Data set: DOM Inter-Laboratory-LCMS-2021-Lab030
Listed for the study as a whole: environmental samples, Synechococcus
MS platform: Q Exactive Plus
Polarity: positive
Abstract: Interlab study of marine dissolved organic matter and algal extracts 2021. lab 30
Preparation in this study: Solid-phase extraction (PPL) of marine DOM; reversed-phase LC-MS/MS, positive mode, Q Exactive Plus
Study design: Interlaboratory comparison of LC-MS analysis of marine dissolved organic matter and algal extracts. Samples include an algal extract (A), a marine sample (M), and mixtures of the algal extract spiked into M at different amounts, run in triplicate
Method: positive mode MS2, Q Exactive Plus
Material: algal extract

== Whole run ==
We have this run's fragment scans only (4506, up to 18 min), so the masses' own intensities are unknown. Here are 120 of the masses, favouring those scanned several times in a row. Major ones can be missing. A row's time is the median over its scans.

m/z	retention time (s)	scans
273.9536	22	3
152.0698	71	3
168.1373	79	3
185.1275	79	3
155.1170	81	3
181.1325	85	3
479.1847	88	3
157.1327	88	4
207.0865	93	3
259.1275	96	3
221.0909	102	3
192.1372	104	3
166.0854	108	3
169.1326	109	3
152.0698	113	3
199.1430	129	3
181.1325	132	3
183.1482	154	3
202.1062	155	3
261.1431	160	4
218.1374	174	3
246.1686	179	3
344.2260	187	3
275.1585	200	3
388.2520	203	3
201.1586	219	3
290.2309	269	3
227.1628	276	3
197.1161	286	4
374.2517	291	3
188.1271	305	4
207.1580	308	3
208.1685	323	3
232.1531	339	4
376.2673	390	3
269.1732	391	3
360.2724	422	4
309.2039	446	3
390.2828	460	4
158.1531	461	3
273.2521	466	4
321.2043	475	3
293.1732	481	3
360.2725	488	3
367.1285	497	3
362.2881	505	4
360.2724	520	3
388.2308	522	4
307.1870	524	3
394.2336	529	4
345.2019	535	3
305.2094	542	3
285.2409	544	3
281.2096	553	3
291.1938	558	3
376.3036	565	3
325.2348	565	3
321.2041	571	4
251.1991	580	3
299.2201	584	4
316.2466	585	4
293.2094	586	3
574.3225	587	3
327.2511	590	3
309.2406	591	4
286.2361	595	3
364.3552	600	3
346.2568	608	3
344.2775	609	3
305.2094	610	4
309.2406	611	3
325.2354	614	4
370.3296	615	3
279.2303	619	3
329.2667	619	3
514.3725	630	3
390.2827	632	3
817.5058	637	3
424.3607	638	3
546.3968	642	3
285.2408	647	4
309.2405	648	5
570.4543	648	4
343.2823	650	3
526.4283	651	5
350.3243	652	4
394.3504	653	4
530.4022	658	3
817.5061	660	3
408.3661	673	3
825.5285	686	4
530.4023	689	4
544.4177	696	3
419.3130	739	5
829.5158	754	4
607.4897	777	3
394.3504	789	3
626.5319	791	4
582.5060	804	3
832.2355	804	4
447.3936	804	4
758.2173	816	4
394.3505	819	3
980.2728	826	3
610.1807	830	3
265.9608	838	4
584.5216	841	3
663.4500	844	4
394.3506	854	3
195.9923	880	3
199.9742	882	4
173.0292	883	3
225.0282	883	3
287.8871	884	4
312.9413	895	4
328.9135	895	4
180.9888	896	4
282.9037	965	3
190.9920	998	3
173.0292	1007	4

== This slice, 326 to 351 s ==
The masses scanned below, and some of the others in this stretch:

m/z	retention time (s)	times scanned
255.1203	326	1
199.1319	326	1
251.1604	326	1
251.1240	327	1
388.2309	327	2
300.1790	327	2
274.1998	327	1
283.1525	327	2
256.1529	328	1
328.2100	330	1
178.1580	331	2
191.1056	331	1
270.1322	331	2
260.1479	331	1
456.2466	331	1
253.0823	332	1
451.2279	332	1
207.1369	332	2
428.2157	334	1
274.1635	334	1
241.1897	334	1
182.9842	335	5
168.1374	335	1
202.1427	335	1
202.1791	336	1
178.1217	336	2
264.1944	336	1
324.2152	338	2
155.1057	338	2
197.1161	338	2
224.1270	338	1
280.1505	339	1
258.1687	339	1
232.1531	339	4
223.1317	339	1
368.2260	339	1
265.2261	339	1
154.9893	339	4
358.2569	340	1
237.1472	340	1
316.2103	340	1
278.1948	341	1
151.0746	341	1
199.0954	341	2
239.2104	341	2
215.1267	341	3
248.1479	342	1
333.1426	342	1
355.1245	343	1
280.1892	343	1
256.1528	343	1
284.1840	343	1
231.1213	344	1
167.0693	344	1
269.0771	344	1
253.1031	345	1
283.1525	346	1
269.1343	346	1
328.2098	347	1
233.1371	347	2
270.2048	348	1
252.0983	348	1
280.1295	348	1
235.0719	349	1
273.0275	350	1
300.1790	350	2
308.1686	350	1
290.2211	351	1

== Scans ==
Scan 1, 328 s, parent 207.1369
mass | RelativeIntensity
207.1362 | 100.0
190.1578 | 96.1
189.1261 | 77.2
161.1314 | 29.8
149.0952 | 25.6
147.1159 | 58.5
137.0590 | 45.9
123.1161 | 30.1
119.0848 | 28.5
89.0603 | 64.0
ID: Likely formula C13H18O2 ([M+H]+, ion C13H19O2+). Estimated probability 0.82.
Annotated peaks: 119.0848: C9H11+ loss of C4H8O2; 123.1161: C9H15+ loss of C4H4O2; 137.0590: C8H9O2+ loss of C5H10; 147.1159: C11H15+ loss of C2H4O2; 149.0952: C10H13O+ loss of C3H6O; 161.1314: C12H17+ loss of CH2O2; 189.1261: C13H17O+ loss of H2O; 207.1362: C13H19O2+ (precursor)

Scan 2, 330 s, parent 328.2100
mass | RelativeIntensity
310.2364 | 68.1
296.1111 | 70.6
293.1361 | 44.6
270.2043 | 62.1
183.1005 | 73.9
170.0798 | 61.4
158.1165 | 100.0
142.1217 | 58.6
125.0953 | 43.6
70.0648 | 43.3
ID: Tentative composition C17H30NO5+. Estimated probability 0.86.
Annotated peaks: 70.0648: C4H8N+; 125.0953: C8H13O+; 142.1217: C8H16NO+; 158.1165: C8H16NO2+; 170.0798: C8H12NO3+; 183.1005: C10H15O3+; 270.2043: C15H28NO3+ loss of C2H2O2

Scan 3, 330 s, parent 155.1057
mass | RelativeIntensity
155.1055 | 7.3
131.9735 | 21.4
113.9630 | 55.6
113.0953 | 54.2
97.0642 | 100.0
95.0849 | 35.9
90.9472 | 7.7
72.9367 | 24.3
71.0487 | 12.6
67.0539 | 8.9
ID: Likely formula C9H14O2 ([M+H]+, ion C9H15O2+). Estimated probability 0.83.
Annotated peaks: 67.0539: C5H7+ loss of C4H8O2; 71.0487: C4H7O+ loss of C5H8O; 95.0849: C7H11+ loss of C2H4O2; 97.0642: C6H9O+ loss of C3H6O; 113.0953: C7H13O+ loss of C2H2O; 155.1055: C9H15O2+ (precursor)
Structure candidates for C9H14O2 [M+H]+, most likely first: non-7-ene-2,4-dione, CC=CCCC(=O)CC(C)=O 19%; 4-methyloct-3-ene-2,7-dione, CC(=O)C=C(C)CCC(C)=O 11%; 3-ethylideneheptane-2,6-dione, CC=C(CCC(C)=O)C(C)=O 8%; other 62%

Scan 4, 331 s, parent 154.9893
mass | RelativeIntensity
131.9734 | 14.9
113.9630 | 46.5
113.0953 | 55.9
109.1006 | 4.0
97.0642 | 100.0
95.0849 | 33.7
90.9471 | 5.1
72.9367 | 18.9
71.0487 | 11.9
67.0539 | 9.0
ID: Reads as iron adduct ion (FeC4H7N2O+). A better scan would help confirm this. Estimated probability 0.87.

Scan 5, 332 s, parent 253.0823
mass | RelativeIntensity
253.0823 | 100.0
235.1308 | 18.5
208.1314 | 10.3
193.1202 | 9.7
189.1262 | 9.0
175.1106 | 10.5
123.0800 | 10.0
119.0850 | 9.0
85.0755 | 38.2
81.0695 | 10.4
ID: Tentative composition C11H18KO4+. This ion alone may not settle the call. Estimated probability 0.59.
Annotated peaks: 81.0695: C6H9+; 119.0850: C9H11+; 123.0800: C8H11O+; 253.0823: C11H18KO4+ (precursor)

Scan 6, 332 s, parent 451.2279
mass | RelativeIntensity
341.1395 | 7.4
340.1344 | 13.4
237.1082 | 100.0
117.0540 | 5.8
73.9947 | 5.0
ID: Tentative composition C22H36NaO8+. Estimated probability 0.64.
Annotated peaks: 117.0540: C5H9O3+; 237.1082: C11H18NaO4+

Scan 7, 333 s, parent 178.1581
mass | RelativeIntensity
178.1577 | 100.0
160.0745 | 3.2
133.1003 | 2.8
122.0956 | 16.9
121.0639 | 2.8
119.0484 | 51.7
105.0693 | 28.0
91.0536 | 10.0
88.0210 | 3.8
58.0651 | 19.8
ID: Tentative composition C12H20N+. Estimated probability 0.82.
Annotated peaks: 58.0651: C3H8N+; 91.0536: C7H7+ loss of C5H13N; 105.0693: C8H9+ loss of C4H11N; 122.0956: C8H12N+ loss of C4H8; 133.1003: C10H13+ loss of C2H7N; 178.1577: C12H20N+ (precursor)

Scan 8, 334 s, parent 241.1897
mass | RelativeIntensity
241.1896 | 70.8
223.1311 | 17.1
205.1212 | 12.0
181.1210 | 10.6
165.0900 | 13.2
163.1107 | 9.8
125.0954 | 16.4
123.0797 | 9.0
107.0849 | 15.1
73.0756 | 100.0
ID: Tentative composition C13H25N2O2+. Estimated probability 0.55.
Annotated peaks: 73.0756: C3H9N2+; 107.0849: C8H11+; 123.0797: C8H11O+; 125.0954: C8H13O+; 163.1107: C11H15O+; 181.1210: C11H17O2+ loss of C2H8N2; 241.1896: C13H25N2O2+ (precursor)

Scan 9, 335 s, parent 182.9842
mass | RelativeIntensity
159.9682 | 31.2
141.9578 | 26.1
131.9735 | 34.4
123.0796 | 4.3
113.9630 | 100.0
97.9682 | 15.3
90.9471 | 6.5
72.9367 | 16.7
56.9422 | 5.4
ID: Reads as inorganic or metal-containing ion. Estimated probability 0.80.

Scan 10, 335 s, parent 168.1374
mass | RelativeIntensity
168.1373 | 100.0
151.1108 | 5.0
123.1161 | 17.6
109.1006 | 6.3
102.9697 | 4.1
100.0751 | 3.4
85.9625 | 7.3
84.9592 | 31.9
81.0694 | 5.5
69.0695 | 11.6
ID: Likely formula C10H17NO ([M+H]+, ion C10H18NO+). Estimated probability 0.82.
Annotated peaks: 69.0695: C5H9+ loss of C5H9NO; 81.0694: C6H9+ loss of C4H9NO; 100.0751: C5H10NO+ loss of C5H8; 109.1006: C8H13+ loss of C2H5NO; 123.1161: C9H15+ loss of CH3NO; 151.1108: C10H15O+ loss of NH3; 168.1373: C10H18NO+ (precursor)

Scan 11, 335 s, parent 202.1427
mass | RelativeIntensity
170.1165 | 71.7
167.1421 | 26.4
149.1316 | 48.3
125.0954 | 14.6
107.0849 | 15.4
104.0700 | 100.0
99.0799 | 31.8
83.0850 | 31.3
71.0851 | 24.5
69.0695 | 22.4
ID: Likely formula C10H19NO3 ([M+H]+, ion C10H20NO3+). Estimated probability 0.89.
Annotated peaks: 69.0695: C5H9+; 71.0851: C5H11+; 83.0850: C6H11+; 99.0799: C6H11O+; 104.0700: C4H10NO2+ loss of C6H10O; 107.0849: C8H11+; 125.0954: C8H13O+ loss of C2H7NO2; 170.1165: C9H16NO2+ loss of CH4O

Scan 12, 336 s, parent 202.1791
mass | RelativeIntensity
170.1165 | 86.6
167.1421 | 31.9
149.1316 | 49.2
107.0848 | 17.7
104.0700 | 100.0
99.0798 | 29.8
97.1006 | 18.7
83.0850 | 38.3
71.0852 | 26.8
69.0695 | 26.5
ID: The ion is C11H24NO2+. Estimated probability 1.00.
Annotated peaks: 69.0695: C5H9+; 71.0852: C5H11+; 83.0850: C6H11+; 97.1006: C7H13+; 99.0798: C6H11O+; 107.0848: C8H11+; 149.1316: C11H17+ loss of 2 H2O + NH3; 167.1421: C11H19O+ loss of H2O + NH3

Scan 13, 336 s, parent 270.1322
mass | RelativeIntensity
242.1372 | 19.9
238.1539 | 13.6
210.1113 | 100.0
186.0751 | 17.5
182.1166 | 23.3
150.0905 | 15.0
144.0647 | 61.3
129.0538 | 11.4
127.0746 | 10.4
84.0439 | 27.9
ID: The ion is C13H20NO5+. Estimated probability 0.99. Likely class: Carboxylic acids and derivatives.
Annotated peaks: 84.0439: C4H6NO+; 127.0746: C7H11O2+; 129.0538: C6H9O3+; 144.0647: C6H10NO3+; 150.0905: C9H12NO+; 182.1166: C10H16NO2+ loss of C3H4O3; 186.0751: C8H12NO4+ loss of C5H8O; 210.1113: C11H16NO3+ loss of C2H4O2; 242.1372: C12H20NO4+ loss of CO

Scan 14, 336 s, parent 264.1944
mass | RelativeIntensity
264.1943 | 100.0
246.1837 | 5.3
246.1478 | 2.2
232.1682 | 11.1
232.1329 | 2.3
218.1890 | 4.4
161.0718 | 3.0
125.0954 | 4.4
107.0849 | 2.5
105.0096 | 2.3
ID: Likely formula C16H25NO2 ([M+H]+, ion C16H26NO2+). Estimated probability 0.82.
Annotated peaks: 107.0849: C8H11+; 125.0954: C8H13O+; 218.1890: C15H24N+ loss of CH2O2; 232.1682: C15H22NO+ loss of CH4O; 246.1837: C16H24NO+ loss of H2O; 264.1943: C16H26NO2+ (precursor)

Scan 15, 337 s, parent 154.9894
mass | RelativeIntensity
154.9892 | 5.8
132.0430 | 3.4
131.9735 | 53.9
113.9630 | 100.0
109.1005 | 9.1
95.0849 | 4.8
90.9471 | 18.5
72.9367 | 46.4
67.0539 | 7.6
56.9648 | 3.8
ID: Reads as inorganic or metal-containing ion. Estimated probability 0.80.

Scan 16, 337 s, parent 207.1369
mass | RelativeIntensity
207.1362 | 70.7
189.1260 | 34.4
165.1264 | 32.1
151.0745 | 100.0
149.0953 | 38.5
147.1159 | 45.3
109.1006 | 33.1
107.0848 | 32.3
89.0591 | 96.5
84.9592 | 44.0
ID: The ion is C13H19O2+. Estimated probability 1.00.
Annotated peaks: 107.0848: C8H11+; 109.1006: C8H13+ loss of C5H6O2; 147.1159: C11H15+ loss of C2H4O2; 149.0953: C10H13O+ loss of C3H6O; 151.0745: C9H11O2+ loss of C4H8; 165.1264: C11H17O+ loss of C2H2O; 189.1260: C13H17O+ loss of H2O; 207.1362: C13H19O2+ (precursor)

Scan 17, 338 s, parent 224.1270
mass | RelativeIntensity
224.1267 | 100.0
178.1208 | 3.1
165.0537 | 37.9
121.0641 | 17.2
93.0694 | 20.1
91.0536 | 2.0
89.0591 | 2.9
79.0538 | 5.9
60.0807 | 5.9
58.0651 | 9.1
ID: The ion is C12H18NO3+. Estimated probability 1.00.
Annotated peaks: 58.0651: C3H8N+; 60.0807: C3H10N+; 79.0538: C6H7+; 91.0536: C7H7+; 93.0694: C7H9+; 121.0641: C8H9O+; 165.0537: C9H9O3+ loss of C3H9N; 178.1208: C11H16NO+ loss of CH2O2; 224.1267: C12H18NO3+ (precursor)

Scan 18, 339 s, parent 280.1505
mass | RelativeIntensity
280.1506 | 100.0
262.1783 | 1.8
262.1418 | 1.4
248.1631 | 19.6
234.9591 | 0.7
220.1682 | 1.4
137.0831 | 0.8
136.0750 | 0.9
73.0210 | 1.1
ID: The ion is C13H23NNaO4+. This ion alone may not settle the call.

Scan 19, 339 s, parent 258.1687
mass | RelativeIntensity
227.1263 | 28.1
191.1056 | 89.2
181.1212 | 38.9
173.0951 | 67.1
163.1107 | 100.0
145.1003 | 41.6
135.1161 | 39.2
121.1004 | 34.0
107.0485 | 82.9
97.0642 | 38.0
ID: The ion is C13H24NO4+. Estimated probability 1.00.
Annotated peaks: 97.0642: C6H9O+; 107.0485: C7H7O+; 121.1004: C9H13+; 135.1161: C10H15+; 145.1003: C11H13+; 163.1107: C11H15O+; 173.0951: C12H13O+; 181.1212: C11H17O2+ loss of C2H7NO2; 191.1056: C12H15O2+; 227.1263: C12H19O4+ loss of CH5N

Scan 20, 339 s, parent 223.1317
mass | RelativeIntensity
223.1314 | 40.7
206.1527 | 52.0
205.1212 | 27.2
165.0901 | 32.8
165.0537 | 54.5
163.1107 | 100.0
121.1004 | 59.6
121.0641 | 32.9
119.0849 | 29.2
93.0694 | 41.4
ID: The ion is C13H19O3+. Estimated probability 1.00.
Annotated peaks: 93.0694: C7H9+; 119.0849: C9H11+; 121.0641: C8H9O+; 121.1004: C9H13+; 163.1107: C11H15O+ loss of C2H4O2; 165.0537: C9H9O3+ loss of C4H10; 165.0901: C10H13O2+ loss of C3H6O; 205.1212: C13H17O2+ loss of H2O; 223.1314: C13H19O3+ (precursor)

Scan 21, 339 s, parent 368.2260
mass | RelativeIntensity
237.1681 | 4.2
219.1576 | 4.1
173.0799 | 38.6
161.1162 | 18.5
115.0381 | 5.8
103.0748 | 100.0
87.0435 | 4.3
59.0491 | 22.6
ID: Likely formula C16H30O8 ([M+NH4]+, ion C16H34NO8+). Estimated probability 0.96.
Annotated peaks: 59.0491: C3H7O+; 87.0435: C4H7O2+; 103.0748: C5H11O2+; 115.0381: C5H7O3+; 161.1162: C8H17O3+; 173.0799: C8H13O4+; 219.1576: C11H23O4+; 237.1681: C11H25O5+

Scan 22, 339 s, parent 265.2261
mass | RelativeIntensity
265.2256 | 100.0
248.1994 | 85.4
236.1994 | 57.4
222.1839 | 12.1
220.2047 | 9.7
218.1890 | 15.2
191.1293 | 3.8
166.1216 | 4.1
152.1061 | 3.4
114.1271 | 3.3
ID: The ion is C16H29N2O+. Estimated probability 0.94.
Annotated peaks: 166.1216: C10H16NO+ loss of C6H13N; 218.1890: C15H24N+ loss of CH5NO; 220.2047: C15H26N+ loss of CH3NO; 222.1839: C14H24NO+ loss of C2H5N; 236.1994: C15H26NO+ loss of CH3N; 248.1994: C16H26NO+ loss of NH3; 265.2256: C16H29N2O+ (precursor)

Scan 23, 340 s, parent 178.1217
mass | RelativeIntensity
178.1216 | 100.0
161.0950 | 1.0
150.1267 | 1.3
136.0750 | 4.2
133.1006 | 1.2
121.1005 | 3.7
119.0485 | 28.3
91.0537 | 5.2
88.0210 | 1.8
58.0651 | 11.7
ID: The ion is C11H16NO+. Estimated probability 1.00.
Annotated peaks: 58.0651: C3H8N+; 91.0537: C7H7+ loss of C4H9NO; 119.0485: C8H7O+ loss of C3H9N; 121.1005: C9H13+ loss of C2H3NO; 133.1006: C10H13+ loss of CH3NO; 136.0750: C8H10NO+ loss of C3H6; 150.1267: C10H16N+ loss of CO; 178.1216: C11H16NO+ (precursor)
Structure candidates for C11H16NO [M]+, most likely first: (3-formylphenyl)methyl-trimethylazanium, C[N+](C)(C)Cc1cccc(C=O)c1 17%; (2-formylphenyl)methyl-trimethylazanium, C[N+](C)(C)Cc1ccccc1C=O 17%; trimethyl(phenacyl)azanium, C[N+](C)(C)CC(=O)c1ccccc1 16%; (4-formylphenyl)methyl-trimethylazanium, C[N+](C)(C)Cc1ccc(C=O)cc1 4%; other 46%

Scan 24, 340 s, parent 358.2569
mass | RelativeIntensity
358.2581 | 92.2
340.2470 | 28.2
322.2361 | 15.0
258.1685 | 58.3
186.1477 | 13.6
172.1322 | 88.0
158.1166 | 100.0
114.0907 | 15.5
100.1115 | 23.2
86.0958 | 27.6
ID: The ion is C19H36NO5+. Estimated probability 0.94.
Annotated peaks: 86.0958: C5H12N+; 100.1115: C6H14N+; 114.0907: C6H12NO+; 158.1166: C8H16NO2+; 172.1322: C9H18NO2+; 186.1477: C10H20NO2+; 258.1685: C13H24NO4+; 322.2361: C19H32NO3+ loss of 2 H2O; 340.2470: C19H34NO4+ loss of H2O; 358.2581: C19H36NO5+ (precursor)

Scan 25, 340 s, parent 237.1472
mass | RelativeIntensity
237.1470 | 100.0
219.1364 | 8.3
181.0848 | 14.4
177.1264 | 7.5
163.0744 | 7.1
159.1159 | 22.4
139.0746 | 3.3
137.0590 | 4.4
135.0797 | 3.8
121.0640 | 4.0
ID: The ion is C14H21O3+. Estimated probability 1.00.
Annotated peaks: 121.0640: C8H9O+; 135.0797: C9H11O+; 137.0590: C8H9O2+; 139.0746: C8H11O2+ loss of C6H10O; 159.1159: C12H15+ loss of C2H6O3; 163.0744: C10H11O2+ loss of C4H10O; 177.1264: C12H17O+ loss of C2H4O2; 181.0848: C10H13O3+ loss of C4H8; 219.1364: C14H19O2+ loss of H2O; 237.1470: C14H21O3+ (precursor)

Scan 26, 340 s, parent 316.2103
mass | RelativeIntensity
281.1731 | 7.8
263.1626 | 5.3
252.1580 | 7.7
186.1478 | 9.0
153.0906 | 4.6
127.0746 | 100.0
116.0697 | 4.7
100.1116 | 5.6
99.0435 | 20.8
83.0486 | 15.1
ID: Likely formula C16H26O5 ([M+NH4]+, ion C16H30NO5+). Estimated probability 0.93.
Annotated peaks: 83.0486: C5H7O+; 99.0435: C5H7O2+; 127.0746: C7H11O2+; 153.0906: C9H13O2+; 186.1478: C10H20NO2+; 252.1580: C14H22NO3+; 263.1626: C16H23O3+ loss of 2 H2O + NH3; 281.1731: C16H25O4+ loss of H2O + NH3

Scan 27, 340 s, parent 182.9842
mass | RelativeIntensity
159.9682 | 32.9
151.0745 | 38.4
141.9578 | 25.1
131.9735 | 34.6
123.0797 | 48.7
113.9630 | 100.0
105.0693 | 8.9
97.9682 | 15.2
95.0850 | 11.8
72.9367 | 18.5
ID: Reads as inorganic or metal-containing ion. A better scan would help confirm this. Estimated probability 0.78.

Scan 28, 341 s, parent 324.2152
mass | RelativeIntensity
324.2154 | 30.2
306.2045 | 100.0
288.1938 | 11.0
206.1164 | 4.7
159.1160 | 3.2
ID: Likely formula C18H29NO4 ([M+H]+, ion C18H30NO4+). Estimated probability 0.98.
Annotated peaks: 206.1164: C12H16NO2+; 288.1938: C18H26NO2+ loss of 2 H2O; 306.2045: C18H28NO3+ loss of H2O; 324.2154: C18H30NO4+ (precursor)

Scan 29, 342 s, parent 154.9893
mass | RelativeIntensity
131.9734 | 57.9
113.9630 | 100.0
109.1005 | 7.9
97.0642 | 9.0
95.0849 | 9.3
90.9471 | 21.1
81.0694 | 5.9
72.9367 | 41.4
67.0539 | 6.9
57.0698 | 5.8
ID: Reads as inorganic or metal-containing ion. Estimated probability 0.80.

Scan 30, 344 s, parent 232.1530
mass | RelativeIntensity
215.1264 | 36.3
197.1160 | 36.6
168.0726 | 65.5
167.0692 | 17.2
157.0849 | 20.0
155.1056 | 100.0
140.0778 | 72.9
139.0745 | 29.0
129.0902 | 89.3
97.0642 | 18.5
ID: Likely formula C11H18O4 ([M+NH4]+, ion C11H22NO4+). Estimated probability 0.98.
Annotated peaks: 97.0642: C6H9O+; 129.0902: C7H13O2+; 139.0745: C8H11O2+; 155.1056: C9H15O2+ loss of C2H7NO2; 157.0849: C8H13O3+ loss of C3H9NO; 197.1160: C11H17O3+ loss of H2O + NH3; 215.1264: C11H19O4+ loss of NH3

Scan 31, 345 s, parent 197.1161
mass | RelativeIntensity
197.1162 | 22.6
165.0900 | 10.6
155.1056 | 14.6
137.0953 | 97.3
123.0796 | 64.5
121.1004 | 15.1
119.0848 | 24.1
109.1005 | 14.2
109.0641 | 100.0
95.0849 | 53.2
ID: The ion is C11H17O3+. Estimated probability 1.00.
Annotated peaks: 95.0849: C7H11+; 109.0641: C7H9O+ loss of C4H8O2; 109.1005: C8H13+ loss of C3H4O3; 119.0848: C9H11+ loss of C2H6O3; 121.1004: C9H13+ loss of C2H4O3; 123.0796: C8H11O+ loss of C3H6O2; 137.0953: C9H13O+ loss of C2H4O2; 155.1056: C9H15O2+ loss of C2H2O; 165.0900: C10H13O2+ loss of CH4O; 197.1162: C11H17O3+ (precursor)

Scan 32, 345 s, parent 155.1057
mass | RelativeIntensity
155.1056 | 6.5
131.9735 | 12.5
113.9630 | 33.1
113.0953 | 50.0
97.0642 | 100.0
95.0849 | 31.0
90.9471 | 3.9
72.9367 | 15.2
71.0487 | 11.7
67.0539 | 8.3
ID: Likely formula C9H14O2 ([M+H]+, ion C9H15O2+). Estimated probability 0.83.
Annotated peaks: 67.0539: C5H7+ loss of C4H8O2; 71.0487: C4H7O+ loss of C5H8O; 95.0849: C7H11+ loss of C2H4O2; 97.0642: C6H9O+ loss of C3H6O; 113.0953: C7H13O+ loss of C2H2O; 155.1056: C9H15O2+ (precursor)
Structure candidates for C9H14O2 [M+H]+, most likely first: non-7-ene-2,4-dione, CC=CCCC(=O)CC(C)=O 19%; 4-methyloct-3-ene-2,7-dione, CC(=O)C=C(C)CCC(C)=O 11%; 3-ethylideneheptane-2,6-dione, CC=C(CCC(C)=O)C(C)=O 8%; other 62%

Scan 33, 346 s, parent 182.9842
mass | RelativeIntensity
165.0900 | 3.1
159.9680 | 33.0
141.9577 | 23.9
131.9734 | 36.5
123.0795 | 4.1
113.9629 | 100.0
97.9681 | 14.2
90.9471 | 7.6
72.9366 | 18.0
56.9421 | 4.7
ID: Reads as inorganic or metal-containing ion. Estimated probability 0.80.

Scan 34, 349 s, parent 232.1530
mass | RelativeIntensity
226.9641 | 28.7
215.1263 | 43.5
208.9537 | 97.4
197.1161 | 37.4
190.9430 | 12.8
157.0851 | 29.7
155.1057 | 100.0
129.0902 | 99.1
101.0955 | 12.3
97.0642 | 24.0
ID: Likely formula C11H18O4 ([M+NH4]+, ion C11H22NO4+). Estimated probability 0.93.
Annotated peaks: 97.0642: C6H9O+; 101.0955: C6H13O+; 129.0902: C7H13O2+; 155.1057: C9H15O2+ loss of C2H7NO2; 157.0851: C8H13O3+ loss of C3H9NO; 197.1161: C11H17O3+ loss of H2O + NH3; 215.1263: C11H19O4+ loss of NH3

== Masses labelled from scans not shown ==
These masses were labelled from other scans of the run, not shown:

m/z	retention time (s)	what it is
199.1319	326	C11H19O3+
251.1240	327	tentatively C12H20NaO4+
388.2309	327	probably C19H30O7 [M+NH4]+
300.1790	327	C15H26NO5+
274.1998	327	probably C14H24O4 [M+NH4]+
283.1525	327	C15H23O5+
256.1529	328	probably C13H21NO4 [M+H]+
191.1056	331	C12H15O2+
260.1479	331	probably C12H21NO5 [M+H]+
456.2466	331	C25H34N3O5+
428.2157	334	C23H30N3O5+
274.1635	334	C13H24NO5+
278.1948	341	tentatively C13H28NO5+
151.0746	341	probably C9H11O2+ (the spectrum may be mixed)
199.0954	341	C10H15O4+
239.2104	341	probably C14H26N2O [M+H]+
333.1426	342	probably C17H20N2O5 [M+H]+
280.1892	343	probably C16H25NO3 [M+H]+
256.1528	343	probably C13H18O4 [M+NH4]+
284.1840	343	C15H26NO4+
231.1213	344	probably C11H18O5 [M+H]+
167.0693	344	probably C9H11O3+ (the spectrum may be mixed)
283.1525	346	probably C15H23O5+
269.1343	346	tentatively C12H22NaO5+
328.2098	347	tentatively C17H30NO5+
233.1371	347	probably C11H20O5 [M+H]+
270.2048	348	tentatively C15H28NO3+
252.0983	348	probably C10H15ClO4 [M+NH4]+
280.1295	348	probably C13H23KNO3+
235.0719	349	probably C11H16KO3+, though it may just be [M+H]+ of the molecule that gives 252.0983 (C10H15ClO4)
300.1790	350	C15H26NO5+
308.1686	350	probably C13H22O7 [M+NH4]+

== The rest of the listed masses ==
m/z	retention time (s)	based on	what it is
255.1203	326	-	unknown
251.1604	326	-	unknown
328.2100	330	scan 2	tentatively C17H30NO5+
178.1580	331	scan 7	tentatively C12H20N+
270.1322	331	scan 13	C13H20NO5+
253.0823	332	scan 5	tentatively C11H18KO4+
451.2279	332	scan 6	tentatively C22H36NaO8+
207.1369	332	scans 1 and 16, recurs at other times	probably C13H18O2 [M+H]+ (perhaps background, or a peak's tail)
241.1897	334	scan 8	tentatively C13H25N2O2+
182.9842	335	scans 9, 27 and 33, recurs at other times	probably an inorganic or metal-containing ion (perhaps background, or a peak's tail)
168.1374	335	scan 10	probably C10H17NO [M+H]+
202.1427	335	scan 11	probably C10H19NO3 [M+H]+
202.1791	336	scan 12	C11H24NO2+
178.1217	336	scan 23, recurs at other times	C11H16NO+ (perhaps background, or a peak's tail)
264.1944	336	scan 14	probably C16H25NO2 [M+H]+
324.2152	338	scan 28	probably C18H29NO4 [M+H]+
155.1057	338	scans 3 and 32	probably C9H14O2 [M+H]+
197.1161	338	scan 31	C11H17O3+
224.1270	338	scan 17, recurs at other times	C12H18NO3+ (perhaps background, or a peak's tail)
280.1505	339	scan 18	probably C13H23NNaO4+
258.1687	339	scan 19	C13H24NO4+
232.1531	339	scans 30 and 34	probably C11H18O4 [M+NH4]+
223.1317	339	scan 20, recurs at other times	C13H19O3+ (perhaps background, or a peak's tail)
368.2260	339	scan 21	probably C16H30O8 [M+NH4]+
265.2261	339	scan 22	C16H29N2O+
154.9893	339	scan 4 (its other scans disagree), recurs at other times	probably an iron adduct ion (perhaps background, or a peak's tail)
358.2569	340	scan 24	C19H36NO5+
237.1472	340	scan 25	C14H21O3+
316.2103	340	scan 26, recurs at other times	probably C16H26O5 [M+NH4]+ (perhaps background, or a peak's tail)
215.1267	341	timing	probably [M+H]+ of the molecule that gives 232.1531 (C11H18O4)
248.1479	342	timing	probably [M+NH4]+ of the molecule that gives 231.1213 (C11H18O5)
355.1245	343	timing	probably [M+Na]+ of the molecule that gives 333.1426 (C17H20N2O5)
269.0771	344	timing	probably [M+K]+ of the molecule that gives 231.1213 (C11H18O5)
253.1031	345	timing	probably [M+Na]+ of the molecule that gives 231.1213 (C11H18O5)
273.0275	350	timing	probably [M+K]+ of the molecule that gives 252.0983 (C10H15ClO4)
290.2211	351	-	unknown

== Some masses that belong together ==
- At 339 s, 2 masses probably come from one molecule, C11H18O4: 232.1531 [M+NH4]+ and 215.1267 [M+H]+.
- At 342 s, 2 masses probably come from one molecule, C17H20N2O5: 333.1426 [M+H]+ and 355.1245 [M+Na]+.
- At 344 s, 4 masses probably come from one molecule, C11H18O5: 231.1213 [M+H]+, 253.1031 [M+Na]+, 248.1479 [M+NH4]+ and 269.0771 [M+K]+.
- At 348 s, 2 masses probably come from one molecule, C10H15ClO4: 252.0983 [M+NH4]+ and 273.0275 [M+K]+.